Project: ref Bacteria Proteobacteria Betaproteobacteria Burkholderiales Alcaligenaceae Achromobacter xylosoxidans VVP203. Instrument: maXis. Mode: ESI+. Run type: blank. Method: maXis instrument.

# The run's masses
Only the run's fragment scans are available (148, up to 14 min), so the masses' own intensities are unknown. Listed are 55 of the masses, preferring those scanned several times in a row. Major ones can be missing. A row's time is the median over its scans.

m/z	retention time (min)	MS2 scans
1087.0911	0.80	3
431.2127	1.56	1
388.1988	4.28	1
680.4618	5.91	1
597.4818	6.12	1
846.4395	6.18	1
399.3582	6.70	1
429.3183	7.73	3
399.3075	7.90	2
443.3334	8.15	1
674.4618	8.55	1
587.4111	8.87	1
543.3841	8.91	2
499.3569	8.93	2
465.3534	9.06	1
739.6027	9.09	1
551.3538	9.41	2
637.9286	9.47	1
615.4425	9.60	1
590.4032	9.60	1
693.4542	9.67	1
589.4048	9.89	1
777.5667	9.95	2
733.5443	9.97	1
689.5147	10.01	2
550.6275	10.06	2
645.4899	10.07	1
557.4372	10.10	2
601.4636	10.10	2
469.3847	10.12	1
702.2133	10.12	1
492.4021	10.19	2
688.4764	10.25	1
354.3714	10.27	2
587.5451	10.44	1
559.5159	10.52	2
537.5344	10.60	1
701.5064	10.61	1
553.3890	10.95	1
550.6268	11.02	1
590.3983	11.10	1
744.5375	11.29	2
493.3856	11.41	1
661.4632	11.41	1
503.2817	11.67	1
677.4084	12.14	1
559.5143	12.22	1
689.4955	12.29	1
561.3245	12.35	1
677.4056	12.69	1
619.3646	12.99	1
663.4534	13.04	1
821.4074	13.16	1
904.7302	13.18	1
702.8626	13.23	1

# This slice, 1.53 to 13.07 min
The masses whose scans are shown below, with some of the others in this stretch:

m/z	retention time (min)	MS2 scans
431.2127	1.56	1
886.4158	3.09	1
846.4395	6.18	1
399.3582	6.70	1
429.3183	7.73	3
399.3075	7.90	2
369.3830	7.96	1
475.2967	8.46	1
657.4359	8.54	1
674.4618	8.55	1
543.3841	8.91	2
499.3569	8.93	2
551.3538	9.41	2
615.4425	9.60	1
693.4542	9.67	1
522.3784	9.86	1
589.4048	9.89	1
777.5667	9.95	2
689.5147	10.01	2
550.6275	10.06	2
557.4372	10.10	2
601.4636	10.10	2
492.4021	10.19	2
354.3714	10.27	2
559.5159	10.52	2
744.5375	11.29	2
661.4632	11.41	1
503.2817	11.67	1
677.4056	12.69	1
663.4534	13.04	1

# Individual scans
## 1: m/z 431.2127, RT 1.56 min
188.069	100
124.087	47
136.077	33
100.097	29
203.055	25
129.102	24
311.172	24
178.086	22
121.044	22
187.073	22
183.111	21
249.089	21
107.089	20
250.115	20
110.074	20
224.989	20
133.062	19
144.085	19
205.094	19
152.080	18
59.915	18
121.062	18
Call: Tentative composition C18H31N4O8+. This spectrum alone may not be enough to confirm it. Estimated probability 0.66.
Peaks:
  m/z 121.062 C3H9N2O3+
  m/z 124.087 C6H10N3+
  m/z 129.102 C6H13N2O+
  m/z 136.077 C8H10NO+
  m/z 152.080 C7H10N3O+
  m/z 178.086 C10H12NO2+
  m/z 187.073 C7H11N2O4+
  m/z 205.094 C6H13N4O4+

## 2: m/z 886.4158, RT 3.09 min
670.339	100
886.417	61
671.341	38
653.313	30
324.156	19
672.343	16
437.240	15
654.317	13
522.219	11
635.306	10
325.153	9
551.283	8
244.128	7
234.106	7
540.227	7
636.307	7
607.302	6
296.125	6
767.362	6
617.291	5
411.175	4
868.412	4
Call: Ion C37H60N9O16+, likely [M+H]+ of C37H59N9O16; structure open. Estimated probability 0.77.
Peaks:
  m/z 868.412 C37H58N9O15+ loss of H2O
  m/z 886.417 C37H60N9O16+ precursor

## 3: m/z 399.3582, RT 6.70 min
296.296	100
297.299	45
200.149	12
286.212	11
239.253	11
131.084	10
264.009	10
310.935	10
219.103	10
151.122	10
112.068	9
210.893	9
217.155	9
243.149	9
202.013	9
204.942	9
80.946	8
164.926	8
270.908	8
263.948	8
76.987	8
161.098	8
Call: Tentative composition C23H47N2O3+. Estimated probability 0.69.
Possible structures for C23H46N2O3 [M+H]+ (probability):
  pendecamaine, CCCCCCCCCCCCCCCC(=O)NCCC[N+](C)(C)CC(=O)[O-], p=47%
  other, p=53%
Peaks:
  m/z 131.084 C10H11+
  m/z 151.122 C9H15N2+
  m/z 217.155 C10H21N2O3+
  m/z 296.296 C19H38NO+

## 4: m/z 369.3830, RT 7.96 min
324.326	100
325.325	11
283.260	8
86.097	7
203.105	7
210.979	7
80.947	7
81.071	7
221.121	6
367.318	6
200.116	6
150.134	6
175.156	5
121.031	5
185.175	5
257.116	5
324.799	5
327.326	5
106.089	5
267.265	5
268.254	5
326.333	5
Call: Tentative composition C23H49N2O+. Estimated probability 0.56.
Possible structures for C23H48N2O [M+H]+ (probability):
  Stearamidopropyl dimethylamine, CCCCCCCCCCCCCCCCCC(=O)NCCCN(C)C, p=47%
  other, p=53%
Peaks:
  m/z 81.071 C6H9+
  m/z 86.097 C5H12N+
  m/z 324.326 C21H42NO+ loss of C2H7N

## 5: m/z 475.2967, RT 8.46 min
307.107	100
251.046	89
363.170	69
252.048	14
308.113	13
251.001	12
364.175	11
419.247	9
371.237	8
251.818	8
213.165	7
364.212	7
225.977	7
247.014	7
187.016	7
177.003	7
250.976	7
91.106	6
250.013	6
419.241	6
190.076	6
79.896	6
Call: Tentatively bis(2,4-ditert-butylphenyl) hydrogen phosphate, CC(C)(C)c1ccc(OP(=O)(O)Oc2ccc(C(C)(C)C)cc2C(C)(C)C)c(C(C)(C)C)c1 (C28H43O4P, [M+H]+). Estimated probability 0.66. Class: Organic phosphoric acids and derivatives.
Possible structures for C28H43O4P [M+H]+ (probability):
  bis(2,4-ditert-butylphenyl) hydrogen phosphate, CC(C)(C)c1ccc(OP(=O)(O)Oc2ccc(C(C)(C)C)cc2C(C)(C)C)c(C(C)(C)C)c1, p=66%
  other, p=34%
Peaks:
  m/z 213.165 C16H21+
  m/z 251.046 C12H12O4P+
  m/z 307.107 C16H20O4P+
  m/z 363.170 C20H28O4P+

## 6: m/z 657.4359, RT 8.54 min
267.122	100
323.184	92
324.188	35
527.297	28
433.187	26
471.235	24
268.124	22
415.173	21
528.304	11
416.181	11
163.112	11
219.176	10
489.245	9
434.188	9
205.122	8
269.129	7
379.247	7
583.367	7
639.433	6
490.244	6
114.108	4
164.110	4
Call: Tentatively CC(C)(C)c1cc(CCC(=O)OCC(CO)(CO)COC(=O)CCc2cc(C(C)(C)C)c(O)c(C(C)(C)C)c2)cc(C(C)(C)C)c1O (C39H60O8, [M+H]+). Estimated probability 0.63. Class: Benzene and substituted derivatives.
Possible structures for C39H60O8 [M+H]+ (probability):
  CC(C)(C)c1cc(CCC(=O)OCC(CO)(CO)COC(=O)CCc2cc(C(C)(C)C)c(O)c(C(C)(C)C)c2)cc(C(C)(C)C)c1O, p=63%
  CC(C)(C)c1cc(CCC(=O)OCC(C)(COC(=O)CCc2cc(C(C)(C)C)c(O)c(C(C)(C)C)c2)C(O)O)cc(C(C)(C)C)c1O, p=7%
  other, p=30%
Peaks:
  m/z 163.112 C11H15O+
  m/z 205.122 C13H17O2+
  m/z 219.176 C15H23O+
  m/z 267.122 C14H19O5+
  m/z 323.184 C18H27O5+
  m/z 379.247 C22H35O5+
  m/z 415.173 C23H27O7+
  m/z 433.187 C23H29O8+
  m/z 471.235 C27H35O7+
  m/z 489.245 C27H37O8+
  m/z 527.297 C31H43O7+
  m/z 583.367 C35H51O7+ loss of C4H10O

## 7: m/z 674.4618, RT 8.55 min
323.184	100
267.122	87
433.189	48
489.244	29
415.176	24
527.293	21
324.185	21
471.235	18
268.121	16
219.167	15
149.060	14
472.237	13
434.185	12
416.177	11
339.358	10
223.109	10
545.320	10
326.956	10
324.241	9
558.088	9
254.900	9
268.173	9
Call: Elutes with scan 6, and the two masses fit one molecule, C39H60O8, as [M+H]+ there and [M+NH4]+ here. [M+NH4]+ of C39H60O8, probably CC(C)(C)c1cc(CCC(=O)OCC(CO)(CO)COC(=O)CCc2cc(C(C)(C)C)c(O)c(C(C)(C)C)c2)cc(C(C)(C)C)c1O. Estimated probability 0.74.
Possible structures for C39H60O8 [M+NH4]+ (probability):
  CC(C)(C)c1cc(CCC(=O)OCC(CO)(CO)COC(=O)CCc2cc(C(C)(C)C)c(O)c(C(C)(C)C)c2)cc(C(C)(C)C)c1O, p=74%
  other, p=26%
Peaks:
  m/z 149.060 C9H9O2+
  m/z 267.122 C14H19O5+
  m/z 268.173 C11H26NO6+
  m/z 323.184 C18H27O5+
  m/z 324.241 C15H34NO6+
  m/z 433.189 C23H29O8+
  m/z 434.185 C22H28NO8+
  m/z 489.244 C27H37O8+

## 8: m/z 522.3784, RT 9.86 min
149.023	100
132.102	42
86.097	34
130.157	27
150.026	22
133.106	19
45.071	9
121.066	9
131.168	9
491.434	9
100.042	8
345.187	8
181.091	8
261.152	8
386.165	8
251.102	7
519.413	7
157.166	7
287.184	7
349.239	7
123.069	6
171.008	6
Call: Tentative composition C30H52NO6+. Estimated probability 0.59.
Peaks:
  m/z 45.071 C3H9+
  m/z 86.097 C5H12N+
  m/z 121.066 C8H9O+
  m/z 132.102 C6H14NO2+
  m/z 149.023 C8H5O3+
  m/z 287.184 C15H27O5+
  m/z 349.239 C21H33O4+

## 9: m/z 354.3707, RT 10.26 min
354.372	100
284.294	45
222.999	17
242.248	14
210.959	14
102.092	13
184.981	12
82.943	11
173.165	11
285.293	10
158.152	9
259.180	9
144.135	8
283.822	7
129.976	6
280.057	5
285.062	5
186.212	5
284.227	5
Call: Ion C23H48NO+, likely [M+H]+ of C23H47NO; structure open.

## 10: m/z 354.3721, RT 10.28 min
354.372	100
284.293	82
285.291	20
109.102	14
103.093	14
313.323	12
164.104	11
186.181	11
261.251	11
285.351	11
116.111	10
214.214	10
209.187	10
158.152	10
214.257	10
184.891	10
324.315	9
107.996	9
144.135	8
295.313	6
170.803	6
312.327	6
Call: Tentatively N-undecyldodecanamide, CCCCCCCCCCCNC(=O)CCCCCCCCCCC or a related isomer (C23H47NO, [M+H]+).

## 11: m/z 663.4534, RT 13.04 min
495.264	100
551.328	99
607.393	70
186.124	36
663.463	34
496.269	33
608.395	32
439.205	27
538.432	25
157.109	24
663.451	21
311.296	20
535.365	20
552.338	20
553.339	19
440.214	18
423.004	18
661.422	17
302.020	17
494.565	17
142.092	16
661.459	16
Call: Tentatively Tris(2,4-di-tert-butylphenyl)phosphate, CC(C)(C)c1ccc(OP(=O)(Oc2ccc(C(C)(C)C)cc2C(C)(C)C)Oc2ccc(C(C)(C)C)cc2C(C)(C)C)c(C(C)(C)C)c1 (C42H63O4P, [M+H]+).

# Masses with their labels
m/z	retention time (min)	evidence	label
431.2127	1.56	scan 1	tentatively C18H31N4O8+
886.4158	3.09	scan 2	probably C37H59N9O16 [M+H]+
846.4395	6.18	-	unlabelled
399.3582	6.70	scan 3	tentatively C23H47N2O3+
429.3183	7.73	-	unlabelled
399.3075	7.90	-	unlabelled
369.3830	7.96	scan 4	tentatively C23H49N2O+
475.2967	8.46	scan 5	tentatively bis(2,4-ditert-butylphenyl) hydrogen phosphate, C28H43O4P [M+H]+, usually a lab contaminant
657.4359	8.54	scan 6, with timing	probably [M+H]+ of the molecule that gives 674.4618 (C39H60O8), usually a lab contaminant
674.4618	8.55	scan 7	likely CC(C)(C)c1cc(CCC(=O)OCC(CO)(CO)COC(=O)CCc2cc(C(C)(C)C)c(O)c(C(C)(C)C)c2)cc(C(C)(C)C)c1O, C39H60O8 [M+NH4]+, usually a lab contaminant
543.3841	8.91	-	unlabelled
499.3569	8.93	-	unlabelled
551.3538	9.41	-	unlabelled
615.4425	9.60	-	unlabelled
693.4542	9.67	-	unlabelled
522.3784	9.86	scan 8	tentatively C30H52NO6+
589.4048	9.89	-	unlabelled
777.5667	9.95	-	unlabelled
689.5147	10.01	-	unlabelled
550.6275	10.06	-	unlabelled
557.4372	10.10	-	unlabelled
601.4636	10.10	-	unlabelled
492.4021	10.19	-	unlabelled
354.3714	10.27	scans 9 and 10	tentatively N-undecyldodecanamide or an isomer, C23H47NO [M+H]+
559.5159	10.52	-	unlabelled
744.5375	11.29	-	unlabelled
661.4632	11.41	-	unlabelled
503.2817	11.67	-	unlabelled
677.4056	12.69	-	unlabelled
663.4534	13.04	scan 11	tentatively Tris(2,4-di-tert-butylphenyl)phosphate, C42H63O4P [M+H]+, usually a lab contaminant

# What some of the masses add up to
- At 8.55 min, 2 masses probably come from one molecule, likely CC(C)(C)c1cc(CCC(=O)OCC(CO)(CO)COC(=O)CCc2cc(C(C)(C)C)c(O)c(C(C)(C)C)c2)cc(C(C)(C)C)c1O (C39H60O8), usually a lab contaminant: 674.4618 [M+NH4]+ and 657.4359 [M+H]+.